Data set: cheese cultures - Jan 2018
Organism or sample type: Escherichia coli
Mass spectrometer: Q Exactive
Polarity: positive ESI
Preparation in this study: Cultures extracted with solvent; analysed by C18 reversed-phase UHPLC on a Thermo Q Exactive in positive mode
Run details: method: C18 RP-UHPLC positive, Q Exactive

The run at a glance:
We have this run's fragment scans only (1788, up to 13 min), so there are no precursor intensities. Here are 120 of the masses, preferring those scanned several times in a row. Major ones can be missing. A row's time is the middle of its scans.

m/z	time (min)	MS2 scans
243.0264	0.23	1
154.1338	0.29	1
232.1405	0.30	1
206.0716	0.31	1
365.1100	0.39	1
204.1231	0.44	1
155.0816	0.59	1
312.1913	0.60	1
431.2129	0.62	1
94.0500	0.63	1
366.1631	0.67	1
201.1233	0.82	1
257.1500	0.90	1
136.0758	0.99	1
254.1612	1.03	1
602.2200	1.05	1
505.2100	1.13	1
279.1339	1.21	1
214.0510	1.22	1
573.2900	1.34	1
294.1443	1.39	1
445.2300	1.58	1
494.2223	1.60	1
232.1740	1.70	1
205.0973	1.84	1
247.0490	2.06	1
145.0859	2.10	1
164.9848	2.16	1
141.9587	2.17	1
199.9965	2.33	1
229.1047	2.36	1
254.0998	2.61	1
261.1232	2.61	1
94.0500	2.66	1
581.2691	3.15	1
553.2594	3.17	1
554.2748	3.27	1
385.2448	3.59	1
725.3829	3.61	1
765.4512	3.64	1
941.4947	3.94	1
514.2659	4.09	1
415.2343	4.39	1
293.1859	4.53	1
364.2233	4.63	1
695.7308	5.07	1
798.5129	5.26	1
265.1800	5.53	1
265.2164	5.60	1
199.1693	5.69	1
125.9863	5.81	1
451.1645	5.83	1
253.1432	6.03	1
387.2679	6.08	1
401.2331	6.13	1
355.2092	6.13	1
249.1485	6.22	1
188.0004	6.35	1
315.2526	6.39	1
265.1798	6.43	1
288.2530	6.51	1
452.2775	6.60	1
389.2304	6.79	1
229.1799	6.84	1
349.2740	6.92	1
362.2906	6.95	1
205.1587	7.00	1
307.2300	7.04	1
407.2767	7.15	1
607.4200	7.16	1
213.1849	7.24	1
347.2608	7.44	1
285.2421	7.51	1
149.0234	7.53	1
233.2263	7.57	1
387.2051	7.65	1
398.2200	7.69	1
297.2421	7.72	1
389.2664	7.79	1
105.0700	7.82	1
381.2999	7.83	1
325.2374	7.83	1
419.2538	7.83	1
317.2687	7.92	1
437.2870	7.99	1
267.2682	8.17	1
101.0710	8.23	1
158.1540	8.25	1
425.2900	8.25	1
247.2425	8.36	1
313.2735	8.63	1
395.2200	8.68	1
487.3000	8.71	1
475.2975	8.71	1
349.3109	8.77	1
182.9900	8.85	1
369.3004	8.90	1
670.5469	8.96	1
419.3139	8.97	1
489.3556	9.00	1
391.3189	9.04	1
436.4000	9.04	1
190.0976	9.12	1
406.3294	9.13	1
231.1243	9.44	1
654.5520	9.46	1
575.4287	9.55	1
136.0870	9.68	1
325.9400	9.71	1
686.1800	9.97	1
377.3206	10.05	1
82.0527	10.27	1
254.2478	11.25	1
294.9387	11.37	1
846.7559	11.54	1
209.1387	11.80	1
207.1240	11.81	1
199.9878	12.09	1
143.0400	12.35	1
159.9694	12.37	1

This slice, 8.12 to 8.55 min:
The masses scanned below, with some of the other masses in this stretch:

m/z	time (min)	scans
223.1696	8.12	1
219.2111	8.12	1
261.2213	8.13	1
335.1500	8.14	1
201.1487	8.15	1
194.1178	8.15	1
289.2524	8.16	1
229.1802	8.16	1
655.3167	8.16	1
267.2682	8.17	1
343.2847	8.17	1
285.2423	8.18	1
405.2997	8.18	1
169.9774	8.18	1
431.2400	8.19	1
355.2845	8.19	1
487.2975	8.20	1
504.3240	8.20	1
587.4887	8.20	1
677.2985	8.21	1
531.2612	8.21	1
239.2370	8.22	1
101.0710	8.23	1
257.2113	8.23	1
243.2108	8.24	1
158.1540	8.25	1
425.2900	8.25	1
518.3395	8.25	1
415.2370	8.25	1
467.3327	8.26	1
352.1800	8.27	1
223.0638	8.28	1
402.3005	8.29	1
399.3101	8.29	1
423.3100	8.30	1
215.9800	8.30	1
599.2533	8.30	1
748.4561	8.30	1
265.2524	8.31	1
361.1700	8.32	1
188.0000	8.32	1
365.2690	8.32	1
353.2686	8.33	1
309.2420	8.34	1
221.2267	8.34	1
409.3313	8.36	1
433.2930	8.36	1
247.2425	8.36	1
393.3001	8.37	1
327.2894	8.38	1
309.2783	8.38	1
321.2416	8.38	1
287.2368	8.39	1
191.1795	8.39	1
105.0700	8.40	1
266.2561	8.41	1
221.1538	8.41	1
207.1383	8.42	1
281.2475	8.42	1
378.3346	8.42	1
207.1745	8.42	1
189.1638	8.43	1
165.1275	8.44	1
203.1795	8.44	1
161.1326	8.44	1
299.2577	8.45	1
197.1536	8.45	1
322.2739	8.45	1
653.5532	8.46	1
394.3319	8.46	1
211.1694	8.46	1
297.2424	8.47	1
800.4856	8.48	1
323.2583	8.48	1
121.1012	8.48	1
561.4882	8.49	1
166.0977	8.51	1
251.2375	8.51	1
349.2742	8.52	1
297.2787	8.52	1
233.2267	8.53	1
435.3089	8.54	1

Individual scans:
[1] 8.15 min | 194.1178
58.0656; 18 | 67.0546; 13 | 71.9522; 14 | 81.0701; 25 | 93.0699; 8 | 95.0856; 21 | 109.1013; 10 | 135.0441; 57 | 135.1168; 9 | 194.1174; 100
Ion C11H16NO2+, likely [M+H]+ of C11H15NO2; structure open. Confidence 0.80.
Peak formulas, by exact mass: 58.0656: C3H8N+ (C8H8O2 lost); 67.0546: C5H7+ (C6H9NO2 lost); 81.0701: C6H9+ (C5H7NO2 lost); 93.0699: C7H9+ (C4H7NO2 lost); 95.0856: C7H11+ (C4H5NO2 lost); 109.1013: C8H13+ (C3H3NO2 lost); 135.0441: C8H7O2+ (C3H9N lost); 135.1168: C10H15+ (CHNO2 lost); 194.1174: precursor
Ranked candidates for C11H15NO2 [M+H]+: 0.19 1,3-Benzodioxolylbutanamine, CCC(N)Cc1ccc2c(c1)OCO2; 0.03 1-isocyanato-3-methyl-2-oxatricyclo[3.3.1.13,7]decane, CC12CC3CC(C1)CC(N=C=O)(C3)O2; 0.78 something else

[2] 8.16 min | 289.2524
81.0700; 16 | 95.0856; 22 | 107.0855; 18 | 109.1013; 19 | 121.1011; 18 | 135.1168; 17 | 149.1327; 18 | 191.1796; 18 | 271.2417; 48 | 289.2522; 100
Ion formula C20H33O+; adduct and structure open. Confidence 1.00. Likely class: Fatty Acyls.
Peak formulas, by exact mass: 81.0700: C6H9+; 95.0856: C7H11+ (C13H22O lost); 107.0855: C8H11+ (C12H22O lost); 109.1013: C8H13+ (C12H20O lost); 121.1011: C9H13+ (C11H20O lost); 135.1168: C10H15+ (C10H18O lost); 149.1327: C11H17+ (C9H16O lost); 191.1796: C14H23+ (C6H10O lost); 271.2417: C20H31+ (H2O lost); 289.2522: precursor

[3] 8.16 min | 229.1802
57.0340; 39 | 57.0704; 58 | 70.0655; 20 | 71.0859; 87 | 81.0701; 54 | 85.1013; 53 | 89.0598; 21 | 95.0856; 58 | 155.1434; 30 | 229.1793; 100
Small ions: 155.1434 C10H19O+, 95.0856 C7H11+, 89.0598 C4H9O2+, 85.1013 C6H13+, 81.0701 C6H9+, 71.0859 C5H11+, 57.0704 C4H9+, 57.0340 C3H5O+. No formula scored well. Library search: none.

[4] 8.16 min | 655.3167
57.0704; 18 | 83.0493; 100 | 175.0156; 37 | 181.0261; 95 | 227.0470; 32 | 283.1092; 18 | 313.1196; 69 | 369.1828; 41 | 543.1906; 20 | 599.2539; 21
Tentative composition C33H53O9P2+. Confidence 0.66.
Peak formulas, by exact mass: 57.0704: C4H9+; 83.0493: C5H7O+; 175.0156: C6H8O4P+; 181.0261: C5H10O5P+; 227.0470: C10H12O4P+; 283.1092: C14H20O4P+; 313.1196: C15H22O5P+; 369.1828: C19H30O5P+; 543.1906: C25H37O9P2+ (C8H16 lost); 599.2539: C29H45O9P2+ (C4H8 lost)
Ranked candidates for C33H52O9P2 [M+H]+: 0.13 CC(C)(C)c1ccc(OP(=O)(O)OCC2(CO)COP(=O)(Oc3ccc(C(C)(C)C)cc3C(C)(C)C)OC2)c(C(C)(C)C)c1 (in silico); 0.87 something else

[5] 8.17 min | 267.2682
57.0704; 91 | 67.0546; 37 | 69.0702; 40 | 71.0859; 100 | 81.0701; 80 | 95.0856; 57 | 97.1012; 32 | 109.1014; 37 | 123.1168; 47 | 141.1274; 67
Ion formula C18H35O+; adduct and structure open. Confidence 1.00.
Peak formulas, by exact mass: 57.0704: C4H9+; 67.0546: C5H7+; 69.0702: C5H9+ (C13H26O lost); 71.0859: C5H11+ (C13H24O lost); 81.0701: C6H9+ (C12H26O lost); 95.0856: C7H11+ (C11H24O lost); 97.1012: C7H13+ (C11H22O lost); 109.1014: C8H13+ (C10H22O lost); 123.1168: C9H15+ (C9H20O lost); 141.1274: C9H17O+ (C9H18 lost)

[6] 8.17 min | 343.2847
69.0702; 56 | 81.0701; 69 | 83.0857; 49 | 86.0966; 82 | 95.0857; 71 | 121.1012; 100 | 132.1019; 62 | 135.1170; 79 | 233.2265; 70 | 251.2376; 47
Small ions: 135.1170 C10H15+, 132.1019 C6H14NO2+, 121.1012 C9H13+, 95.0857 C7H11+, 86.0966 C5H12N+, 83.0857 C6H11+, 81.0701 C6H9+, 69.0702 C5H9+. No formula scored well. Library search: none.

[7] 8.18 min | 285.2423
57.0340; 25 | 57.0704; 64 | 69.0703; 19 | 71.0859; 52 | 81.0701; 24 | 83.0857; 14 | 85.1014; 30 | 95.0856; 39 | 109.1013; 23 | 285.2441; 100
Ion formula C17H33O3+; adduct and structure open. Confidence 1.00.
Peak formulas, by exact mass: 57.0340: C3H5O+; 57.0704: C4H9+; 69.0703: C5H9+; 71.0859: C5H11+; 81.0701: C6H9+; 83.0857: C6H11+; 85.1014: C6H13+; 95.0856: C7H11+ (C10H22O3 lost); 109.1013: C8H13+ (C9H20O3 lost); 285.2441: precursor

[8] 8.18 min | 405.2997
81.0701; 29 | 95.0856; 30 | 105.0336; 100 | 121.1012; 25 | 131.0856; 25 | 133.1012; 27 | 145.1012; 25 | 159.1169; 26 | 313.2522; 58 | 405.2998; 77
Ion C25H41O4+, likely [M+H]+ of C25H40O4; structure open. Confidence 0.91. Likely class: Glycerolipids.
Peak formulas, by exact mass: 81.0701: C6H9+; 95.0856: C7H11+; 105.0336: C7H5O+; 121.1012: C9H13+; 131.0856: C10H11+; 133.1012: C10H13+; 145.1012: C11H13+; 159.1169: C12H15+; 313.2522: C22H33O+ (C3H8O3 lost); 405.2998: precursor

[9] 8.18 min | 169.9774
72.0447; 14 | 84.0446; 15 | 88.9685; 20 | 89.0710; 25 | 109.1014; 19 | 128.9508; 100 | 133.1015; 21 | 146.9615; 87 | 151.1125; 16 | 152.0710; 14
Reads as iron adduct ion (FeC4H6N2O2+). Confidence 0.83.

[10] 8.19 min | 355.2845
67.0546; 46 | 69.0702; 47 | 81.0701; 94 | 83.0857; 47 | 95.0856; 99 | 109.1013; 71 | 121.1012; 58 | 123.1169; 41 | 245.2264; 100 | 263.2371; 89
Ion C21H39O4+, likely [M+H]+ of C21H38O4; structure open. Confidence 0.97.
Peak formulas, by exact mass: 67.0546: C5H7+; 69.0702: C5H9+; 81.0701: C6H9+; 83.0857: C6H11+; 95.0856: C7H11+; 109.1013: C8H13+; 121.1012: C9H13+; 123.1169: C9H15+; 245.2264: C18H29+; 263.2371: C18H31O+ (C3H8O3 lost)

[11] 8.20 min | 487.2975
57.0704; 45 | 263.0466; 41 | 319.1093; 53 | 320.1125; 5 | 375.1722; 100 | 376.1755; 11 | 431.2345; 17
[M+H]+ of C29H43O4P; best candidate, uncertain: CC(C)(C)c1cc2c(c(C(C)(C)C)c1)OP(=O)(O)Oc1c(cc(C(C)(C)C)cc1C(C)(C)C)C2. Confidence 0.53. Likely class: Organic phosphoric acids and derivatives.
Peak formulas, by exact mass: 57.0704: C4H9+; 263.0466: C13H12O4P+; 319.1093: C17H20O4P+ (C12H24 lost); 375.1722: C21H28O4P+ (C8H16 lost); 431.2345: C25H36O4P+ (C4H8 lost)
Ranked candidates for C29H43O4P [M+H]+: 0.53 CC(C)(C)c1cc2c(c(C(C)(C)C)c1)OP(=O)(O)Oc1c(cc(C(C)(C)C)cc1C(C)(C)C)C2; 0.04 CC(C)(C)c1ccc2c(C(C)(C)C)c1Cc1c(C(C)(C)C)ccc(c1C(C)(C)C)OP(=O)(O)O2; 0.04 COP1(=O)Oc2c(cc(C(C)(C)C)cc2C(C)(C)C)-c2cc(C(C)(C)C)cc(C(C)(C)C)c2O1; 0.04 CC(C)(C)c1cc2c(c(C(C)(C)C)c1)Cc1c(cc(C(C)(C)C)cc1C(C)(C)C)OP(=O)(O)O2; 0.35 something else

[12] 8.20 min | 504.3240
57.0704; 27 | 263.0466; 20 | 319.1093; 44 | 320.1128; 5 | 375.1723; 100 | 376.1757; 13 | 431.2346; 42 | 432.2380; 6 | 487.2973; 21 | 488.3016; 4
Elutes with scan 11, and the two masses fit one molecule, C29H43O4P, as [M+H]+ there and [M+NH4]+ here. [M+NH4]+ of C29H43O4P; best candidate, uncertain: CC(C)(C)c1cc2c(c(C(C)(C)C)c1)OP(=O)(O)Oc1c(cc(C(C)(C)C)cc1C(C)(C)C)C2. Confidence 0.62.
Peak formulas, by exact mass: 57.0704: C4H9+; 263.0466: C13H12O4P+; 319.1093: C17H20O4P+ (C12H27N lost); 375.1723: C21H28O4P+ (C8H19N lost); 431.2346: C25H36O4P+ (C4H11N lost); 487.2973: C29H44O4P+ (NH3 lost)
Ranked candidates for C29H43O4P [M+NH4]+: 0.62 CC(C)(C)c1cc2c(c(C(C)(C)C)c1)OP(=O)(O)Oc1c(cc(C(C)(C)C)cc1C(C)(C)C)C2; 0.38 something else

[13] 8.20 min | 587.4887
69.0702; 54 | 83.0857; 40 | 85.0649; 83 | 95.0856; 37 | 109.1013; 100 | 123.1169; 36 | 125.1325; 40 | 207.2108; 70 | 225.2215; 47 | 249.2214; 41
Ranked ion formulas (unconfirmed): C34H67O7+ 0.88; C35H63N4O3+ 0.09. Top candidate: [M+H]+ of C34H66O7. Assuming C34H67O7+: fragment formulas: 249.2214 C17H29O+, 225.2215 C15H29O+, 207.2108 C15H27+, 125.1325 C9H17+, 123.1169 C9H15+, 109.1013 C8H13+, 95.0856 C7H11+, 85.0649 C5H9O+, 83.0857 C6H11+, 69.0702 C5H9+. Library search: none.

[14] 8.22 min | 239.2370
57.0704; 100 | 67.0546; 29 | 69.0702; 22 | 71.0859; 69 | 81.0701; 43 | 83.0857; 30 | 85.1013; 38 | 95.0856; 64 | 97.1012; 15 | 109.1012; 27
Ion formula C16H31O+; adduct and structure open. Confidence 1.00.
Peak formulas, by exact mass: 57.0704: C4H9+ (C12H22O lost); 67.0546: C5H7+ (C11H24O lost); 69.0702: C5H9+ (C11H22O lost); 71.0859: C5H11+ (C11H20O lost); 81.0701: C6H9+ (C10H22O lost); 83.0857: C6H11+ (C10H20O lost); 85.1013: C6H13+ (C10H18O lost); 95.0856: C7H11+ (C9H20O lost); 97.1012: C7H13+ (C9H18O lost); 109.1012: C8H13+ (C8H18O lost)

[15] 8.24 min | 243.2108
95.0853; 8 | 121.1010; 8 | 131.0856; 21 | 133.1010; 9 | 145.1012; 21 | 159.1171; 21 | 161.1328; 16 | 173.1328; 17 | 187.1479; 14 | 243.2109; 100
Ion formula C18H27+; adduct and structure open. Confidence 1.00.
Peak formulas, by exact mass: 95.0853: C7H11+ (C11H16 lost); 121.1010: C9H13+ (C9H14 lost); 131.0856: C10H11+ (C8H16 lost); 133.1010: C10H13+ (C8H14 lost); 145.1012: C11H13+ (C7H14 lost); 159.1171: C12H15+ (C6H12 lost); 161.1328: C12H17+ (C6H10 lost); 173.1328: C13H17+ (C5H10 lost); 187.1479: C14H19+ (C4H8 lost); 243.2109: precursor
Ranked candidates for C18H28O [M+H-H2O]+: 0.04 CCC=CCC=CCC=CC=CC(O)CC=CCC (in silico); 0.03 CCC=CCC=CC=CC(O)CC=CCC=CCC (in silico); 0.03 CCC=CCC=CCC=CCC=CC=CC(O)CC (in silico); 0.90 something else

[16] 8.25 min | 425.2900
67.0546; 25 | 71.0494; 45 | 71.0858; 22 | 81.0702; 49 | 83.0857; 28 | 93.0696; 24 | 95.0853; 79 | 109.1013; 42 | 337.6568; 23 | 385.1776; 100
Small ions: 109.1013 C8H13+, 95.0853 C7H11+, 93.0696 C7H9+, 83.0857 C6H11+, 81.0702 C6H9+, 71.0858 C5H11+, 71.0494 C4H7O+, 67.0546 C5H7+. No formula scored well. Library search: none.

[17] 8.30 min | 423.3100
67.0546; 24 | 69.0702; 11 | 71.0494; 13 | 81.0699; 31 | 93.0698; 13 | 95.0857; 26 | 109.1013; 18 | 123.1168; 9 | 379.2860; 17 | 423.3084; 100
Ion formula C25H43O5+; adduct and structure open. Confidence 0.99.
Peak formulas, by exact mass: 67.0546: C5H7+; 69.0702: C5H9+; 71.0494: C4H7O+; 81.0699: C6H9+; 93.0698: C7H9+; 95.0857: C7H11+; 109.1013: C8H13+; 123.1168: C9H15+; 379.2860: C23H39O4+ (C2H4O lost); 423.3084: precursor

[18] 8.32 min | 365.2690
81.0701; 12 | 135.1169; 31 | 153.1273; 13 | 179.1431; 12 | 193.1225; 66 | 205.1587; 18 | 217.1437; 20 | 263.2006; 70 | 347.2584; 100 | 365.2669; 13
Ion formula C22H37O4+; adduct and structure open. Confidence 0.97.
Peak formulas, by exact mass: 81.0701: C6H9+; 135.1169: C10H15+; 153.1273: C10H17O+; 179.1431: C12H19O+ (C10H18O3 lost); 193.1225: C12H17O2+ (C10H20O2 lost); 205.1587: C14H21O+ (C8H16O3 lost); 217.1437: C11H21O4+ (C11H16 lost); 263.2006: C17H27O2+ (C5H10O2 lost); 347.2584: C22H35O3+ (H2O lost); 365.2669: precursor

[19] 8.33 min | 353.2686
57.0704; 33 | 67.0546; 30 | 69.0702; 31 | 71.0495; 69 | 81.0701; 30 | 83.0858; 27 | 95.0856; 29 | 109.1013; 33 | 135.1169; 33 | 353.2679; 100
Ion formula C21H37O4+; adduct and structure open. Confidence 1.00.
Peak formulas, by exact mass: 57.0704: C4H9+; 67.0546: C5H7+; 69.0702: C5H9+; 71.0495: C4H7O+; 81.0701: C6H9+; 83.0858: C6H11+; 95.0856: C7H11+; 109.1013: C8H13+; 135.1169: C10H15+; 353.2679: precursor

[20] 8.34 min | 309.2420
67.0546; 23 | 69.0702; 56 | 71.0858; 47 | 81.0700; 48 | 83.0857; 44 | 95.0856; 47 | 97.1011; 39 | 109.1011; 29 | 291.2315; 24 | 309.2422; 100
Ion formula C19H33O3+; adduct and structure open. Confidence 1.00. Likely class: Fatty Acyls.
Peak formulas, by exact mass: 67.0546: C5H7+; 69.0702: C5H9+; 71.0858: C5H11+; 81.0700: C6H9+; 83.0857: C6H11+; 95.0856: C7H11+; 97.1011: C7H13+; 109.1011: C8H13+; 291.2315: C19H31O2+ (H2O lost); 309.2422: precursor

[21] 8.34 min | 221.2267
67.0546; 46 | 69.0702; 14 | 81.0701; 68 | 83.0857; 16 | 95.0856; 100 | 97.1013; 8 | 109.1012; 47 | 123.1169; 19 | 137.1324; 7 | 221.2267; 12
Ion formula C16H29+; adduct and structure open. Confidence 1.00.
Peak formulas, by exact mass: 67.0546: C5H7+ (C11H22 lost); 69.0702: C5H9+ (C11H20 lost); 81.0701: C6H9+ (C10H20 lost); 83.0857: C6H11+ (C10H18 lost); 95.0856: C7H11+ (C9H18 lost); 97.1013: C7H13+ (C9H16 lost); 109.1012: C8H13+ (C8H16 lost); 123.1169: C9H15+ (C7H14 lost); 137.1324: C10H17+ (C6H12 lost); 221.2267: precursor

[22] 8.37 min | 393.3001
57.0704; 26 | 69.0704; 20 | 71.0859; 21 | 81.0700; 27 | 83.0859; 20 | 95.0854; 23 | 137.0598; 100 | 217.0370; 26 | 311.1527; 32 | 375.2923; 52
Ion formula C24H41O4+; adduct and structure open. Confidence 0.97.
Peak formulas, by exact mass: 57.0704: C4H9+; 69.0704: C5H9+; 71.0859: C5H11+; 81.0700: C6H9+; 83.0859: C6H11+; 95.0854: C7H11+; 137.0598: C8H9O2+

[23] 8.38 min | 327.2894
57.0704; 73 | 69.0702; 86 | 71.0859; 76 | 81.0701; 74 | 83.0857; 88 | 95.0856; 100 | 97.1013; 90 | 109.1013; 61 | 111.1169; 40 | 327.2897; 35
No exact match. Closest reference: MG 18:1 ([M+H-H2O]+ 339.2894), shifted by -12.0000 (-C). (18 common, 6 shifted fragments) That gives C20H39O3+. The link is tentative.
Peak formulas, by exact mass: 57.0704: C4H9+; 69.0702: C5H9+; 71.0859: C5H11+; 81.0701: C6H9+; 83.0857: C6H11+; 95.0856: C7H11+; 97.1013: C7H13+; 109.1013: C8H13+; 111.1169: C8H15+; 327.2897: precursor

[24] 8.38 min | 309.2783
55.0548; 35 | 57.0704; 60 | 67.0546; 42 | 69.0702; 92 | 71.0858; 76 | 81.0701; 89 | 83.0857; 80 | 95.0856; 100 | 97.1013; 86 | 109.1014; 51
Ion formula C20H37O2+; adduct and structure open. Confidence 1.00. Likely class: Fatty Acyls.
Peak formulas, by exact mass: 55.0548: C4H7+; 57.0704: C4H9+; 67.0546: C5H7+; 69.0702: C5H9+; 71.0858: C5H11+; 81.0701: C6H9+; 83.0857: C6H11+; 95.0856: C7H11+; 97.1013: C7H13+; 109.1014: C8H13+

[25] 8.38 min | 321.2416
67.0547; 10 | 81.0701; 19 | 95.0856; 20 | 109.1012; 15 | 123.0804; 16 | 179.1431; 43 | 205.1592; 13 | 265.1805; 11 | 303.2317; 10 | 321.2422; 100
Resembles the [M+H]+ spectrum of FA 18:4 (m/z 277.2162); the precursor differs by +C2H4O. 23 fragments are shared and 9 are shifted. Ion C20H33O3+, neutral C20H32O3. The scaffold is a hypothesis.
Peak formulas, by exact mass: 67.0547: C5H7+; 81.0701: C6H9+; 95.0856: C7H11+; 109.1012: C8H13+; 123.0804: C8H11O+ (C12H22O2 lost); 179.1431: C12H19O+ (C8H14O2 lost); 205.1592: C14H21O+ (C6H12O2 lost); 265.1805: C16H25O3+ (C4H8 lost); 303.2317: C20H31O2+ (H2O lost); 321.2422: precursor

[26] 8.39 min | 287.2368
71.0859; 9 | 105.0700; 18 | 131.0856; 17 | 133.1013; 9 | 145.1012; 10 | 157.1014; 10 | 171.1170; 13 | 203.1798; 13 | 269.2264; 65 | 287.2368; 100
Ion formula C20H31O+; adduct and structure open. Confidence 1.00.
Peak formulas, by exact mass: 71.0859: C5H11+; 105.0700: C8H9+ (C12H22O lost); 131.0856: C10H11+ (C10H20O lost); 133.1013: C10H13+ (C10H18O lost); 145.1012: C11H13+ (C9H18O lost); 157.1014: C12H13+ (C8H18O lost); 171.1170: C13H15+ (C7H16O lost); 203.1798: C15H23+ (C5H8O lost); 269.2264: C20H29+ (H2O lost); 287.2368: precursor

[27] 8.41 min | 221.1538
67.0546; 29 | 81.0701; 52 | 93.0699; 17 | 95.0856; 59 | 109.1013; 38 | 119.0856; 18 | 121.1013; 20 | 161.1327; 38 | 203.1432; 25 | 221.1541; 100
Ion formula C14H21O2+; adduct and structure open. Confidence 0.99.
Peak formulas, by exact mass: 67.0546: C5H7+ (C9H14O2 lost); 81.0701: C6H9+ (C8H12O2 lost); 93.0699: C7H9+ (C7H12O2 lost); 95.0856: C7H11+ (C7H10O2 lost); 109.1013: C8H13+ (C6H8O2 lost); 119.0856: C9H11+ (C5H10O2 lost); 121.1013: C9H13+ (C5H8O2 lost); 161.1327: C12H17+ (C2H4O2 lost); 203.1432: C14H19O+ (H2O lost); 221.1541: precursor

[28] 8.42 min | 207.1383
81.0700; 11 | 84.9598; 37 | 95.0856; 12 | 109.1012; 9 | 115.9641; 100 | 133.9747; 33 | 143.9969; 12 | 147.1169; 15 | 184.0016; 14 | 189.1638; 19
Tentative composition C13H19O2+. Some main peaks are unassigned, so the spectrum may be mixed.

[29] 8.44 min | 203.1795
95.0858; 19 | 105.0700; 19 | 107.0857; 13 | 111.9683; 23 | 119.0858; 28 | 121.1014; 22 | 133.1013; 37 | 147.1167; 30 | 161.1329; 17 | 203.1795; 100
Ion formula C15H23+; adduct and structure open. Confidence 1.00.
Peak formulas, by exact mass: 95.0858: C7H11+ (C8H12 lost); 105.0700: C8H9+ (C7H14 lost); 107.0857: C8H11+ (C7H12 lost); 119.0858: C9H11+ (C6H12 lost); 121.1014: C9H13+ (C6H10 lost); 133.1013: C10H13+ (C5H10 lost); 147.1167: C11H15+ (C4H8 lost); 161.1329: C12H17+ (C3H6 lost); 203.1795: precursor

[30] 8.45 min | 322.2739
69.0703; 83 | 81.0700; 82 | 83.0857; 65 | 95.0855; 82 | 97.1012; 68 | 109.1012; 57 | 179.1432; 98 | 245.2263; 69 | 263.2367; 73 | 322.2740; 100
Ion formula C20H36NO2+; adduct and structure open. Confidence 1.00.
Peak formulas, by exact mass: 69.0703: C5H9+; 81.0700: C6H9+; 83.0857: C6H11+; 95.0855: C7H11+; 97.1012: C7H13+; 109.1012: C8H13+; 179.1432: C12H19O+ (C8H17NO lost); 245.2263: C18H29+ (C2H7NO2 lost); 263.2367: C18H31O+ (C2H5NO lost); 322.2740: precursor

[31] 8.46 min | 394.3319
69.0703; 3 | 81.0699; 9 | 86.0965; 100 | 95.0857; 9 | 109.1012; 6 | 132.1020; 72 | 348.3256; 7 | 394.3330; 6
[M+H]+ of FA 18:2 amide of leucine, C24H43NO3; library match, given at the level the spectrum supports. Belongs to N-acyl amide.
Peak formulas, by exact mass: 69.0703: C5H9+; 81.0699: C6H9+; 86.0965: C5H12N+; 95.0857: C7H11+; 109.1012: C8H13+; 132.1020: C6H14NO2+; 348.3256: C23H42NO+ (CH2O2 lost); 394.3330: precursor

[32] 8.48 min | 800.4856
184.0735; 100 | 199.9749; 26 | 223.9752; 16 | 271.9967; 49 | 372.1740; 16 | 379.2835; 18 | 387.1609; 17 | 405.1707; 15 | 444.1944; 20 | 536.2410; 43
No formula scored well. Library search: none.

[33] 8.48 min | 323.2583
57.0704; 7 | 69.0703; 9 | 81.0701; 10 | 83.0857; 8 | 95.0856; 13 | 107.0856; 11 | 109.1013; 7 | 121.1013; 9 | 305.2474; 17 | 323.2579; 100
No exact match. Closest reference: FA 18:1 ([M+H-H2O]+ 265.2526), shifted by +58.0055 (+C2H2O2). (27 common, 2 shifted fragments) That gives C20H35O3+. The scaffold is a hypothesis.
Peak formulas, by exact mass: 57.0704: C4H9+; 69.0703: C5H9+; 81.0701: C6H9+; 83.0857: C6H11+; 95.0856: C7H11+; 107.0856: C8H11+; 109.1013: C8H13+; 121.1013: C9H13+; 305.2474: C20H33O2+ (H2O lost); 323.2579: precursor

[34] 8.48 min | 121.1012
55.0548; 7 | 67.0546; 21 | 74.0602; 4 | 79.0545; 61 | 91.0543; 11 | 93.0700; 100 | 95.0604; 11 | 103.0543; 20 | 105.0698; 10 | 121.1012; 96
Ion formula C9H13+; adduct and structure open. Possibly formed in the source. Confidence 1.00.
Peak formulas, by exact mass: 55.0548: C4H7+ (C5H6 lost); 67.0546: C5H7+ (C4H6 lost); 79.0545: C6H7+ (C3H6 lost); 91.0543: C7H7+ (C2H6 lost); 93.0700: C7H9+ (C2H4 lost); 105.0698: C8H9+ (CH4 lost); 121.1012: precursor

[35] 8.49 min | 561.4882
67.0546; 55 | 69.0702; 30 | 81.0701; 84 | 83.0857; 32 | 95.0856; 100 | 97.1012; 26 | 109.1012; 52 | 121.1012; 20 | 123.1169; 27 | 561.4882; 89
Ion formula C36H65O4+; adduct and structure open. Confidence 1.00.
Peak formulas, by exact mass: 67.0546: C5H7+; 69.0702: C5H9+; 81.0701: C6H9+; 83.0857: C6H11+; 95.0856: C7H11+; 97.1012: C7H13+; 109.1012: C8H13+; 121.1012: C9H13+; 123.1169: C9H15+; 561.4882: precursor

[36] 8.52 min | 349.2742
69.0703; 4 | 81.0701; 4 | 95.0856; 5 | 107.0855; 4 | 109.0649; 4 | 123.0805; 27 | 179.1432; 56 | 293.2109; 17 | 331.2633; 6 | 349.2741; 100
Ion formula C22H37O3+; adduct and structure open. Confidence 1.00.
Peak formulas, by exact mass: 69.0703: C5H9+; 81.0701: C6H9+; 95.0856: C7H11+; 107.0855: C8H11+; 109.0649: C7H9O+; 123.0805: C8H11O+; 179.1432: C12H19O+ (C10H18O2 lost); 293.2109: C18H29O3+ (C4H8 lost); 331.2633: C22H35O2+ (H2O lost); 349.2741: precursor

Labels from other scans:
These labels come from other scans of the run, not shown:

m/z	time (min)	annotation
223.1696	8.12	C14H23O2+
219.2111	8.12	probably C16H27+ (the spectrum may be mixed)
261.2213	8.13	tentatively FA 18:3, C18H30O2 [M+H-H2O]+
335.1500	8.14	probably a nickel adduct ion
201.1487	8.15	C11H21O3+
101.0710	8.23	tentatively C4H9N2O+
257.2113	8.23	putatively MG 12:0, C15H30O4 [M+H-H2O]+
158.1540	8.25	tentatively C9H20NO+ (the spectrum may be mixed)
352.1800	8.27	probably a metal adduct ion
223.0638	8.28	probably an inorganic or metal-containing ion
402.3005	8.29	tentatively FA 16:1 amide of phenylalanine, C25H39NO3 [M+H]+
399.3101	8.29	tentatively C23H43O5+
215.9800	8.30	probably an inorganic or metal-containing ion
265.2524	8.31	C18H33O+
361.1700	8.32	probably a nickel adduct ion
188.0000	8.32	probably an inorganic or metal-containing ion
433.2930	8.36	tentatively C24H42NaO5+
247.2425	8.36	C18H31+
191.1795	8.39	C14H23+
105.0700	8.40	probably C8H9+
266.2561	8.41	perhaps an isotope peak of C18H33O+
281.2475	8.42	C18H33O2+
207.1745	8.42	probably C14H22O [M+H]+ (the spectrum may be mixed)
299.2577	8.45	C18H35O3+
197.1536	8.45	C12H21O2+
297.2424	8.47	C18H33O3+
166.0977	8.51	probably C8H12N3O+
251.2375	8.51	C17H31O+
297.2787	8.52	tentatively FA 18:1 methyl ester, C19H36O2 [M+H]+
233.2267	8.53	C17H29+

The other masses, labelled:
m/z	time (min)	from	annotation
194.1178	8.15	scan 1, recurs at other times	probably C11H15NO2 [M+H]+ (perhaps background, or a peak's tail)
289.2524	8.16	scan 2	C20H33O+
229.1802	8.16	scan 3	unlabelled
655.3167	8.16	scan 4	tentatively C33H53O9P2+
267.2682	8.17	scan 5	C18H35O+
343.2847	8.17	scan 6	unlabelled
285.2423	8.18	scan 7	C17H33O3+
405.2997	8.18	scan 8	probably C25H40O4 [M+H]+
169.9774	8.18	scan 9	probably an iron adduct ion
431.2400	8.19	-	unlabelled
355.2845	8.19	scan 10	probably C21H38O4 [M+H]+
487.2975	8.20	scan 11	tentatively CC(C)(C)c1cc2c(c(C(C)(C)C)c1)OP(=O)(O)Oc1c(cc(C(C)(C)C)cc1C(C)(C)C)C2, C29H43O4P [M+H]+, usually a lab contaminant
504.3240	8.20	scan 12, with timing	probably [M+NH4]+ of the molecule that gives 487.2975 (C29H43O4P), usually a lab contaminant
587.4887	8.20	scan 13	unlabelled
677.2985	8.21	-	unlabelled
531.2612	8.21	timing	probably [M+2Na-H]+ of the molecule that gives 487.2975 (C29H43O4P), usually a lab contaminant
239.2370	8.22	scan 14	C16H31O+
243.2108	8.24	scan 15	C18H27+
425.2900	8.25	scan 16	unlabelled
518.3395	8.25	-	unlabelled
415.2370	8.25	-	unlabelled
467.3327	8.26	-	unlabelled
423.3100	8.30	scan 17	C25H43O5+
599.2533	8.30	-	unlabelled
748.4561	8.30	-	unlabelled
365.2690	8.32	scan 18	C22H37O4+
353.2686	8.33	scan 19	C21H37O4+
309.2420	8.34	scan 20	C19H33O3+
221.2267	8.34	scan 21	C16H29+
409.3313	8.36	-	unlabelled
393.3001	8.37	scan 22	C24H41O4+
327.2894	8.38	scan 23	C20H39O3+
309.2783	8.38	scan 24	C20H37O2+
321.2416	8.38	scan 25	probably C20H32O3 [M+H]+
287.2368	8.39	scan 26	C20H31O+
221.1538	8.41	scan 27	C14H21O2+
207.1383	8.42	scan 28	tentatively C13H19O2+ (the spectrum may be mixed)
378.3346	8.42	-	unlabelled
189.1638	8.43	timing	probably [M+H-H2O]+ of the molecule that gives 207.1745 (C14H22O)
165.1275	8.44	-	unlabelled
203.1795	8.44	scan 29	C15H23+
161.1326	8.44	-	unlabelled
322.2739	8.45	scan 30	C20H36NO2+
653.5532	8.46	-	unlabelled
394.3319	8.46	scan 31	putatively FA 18:2 amide of leucine, C24H43NO3 [M+H]+
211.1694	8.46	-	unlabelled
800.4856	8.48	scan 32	unlabelled
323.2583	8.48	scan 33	C20H35O3+
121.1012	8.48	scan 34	C9H13+
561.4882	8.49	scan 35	C36H65O4+
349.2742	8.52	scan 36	C22H37O3+
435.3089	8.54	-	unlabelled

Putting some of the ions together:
- At 8.20 min, 3 masses probably come from one molecule, tentatively CC(C)(C)c1cc2c(c(C(C)(C)C)c1)OP(=O)(O)Oc1c(cc(C(C)(C)C)cc1C(C)(C)C)C2 (C29H43O4P), usually a lab contaminant: 487.2975 [M+H]+, 504.3240 [M+NH4]+ and 531.2612 [M+2Na-H]+.
- At 8.42 min, 2 masses probably come from one molecule, C14H22O: 207.1745 [M+H]+ and 189.1638 [M+H-H2O]+.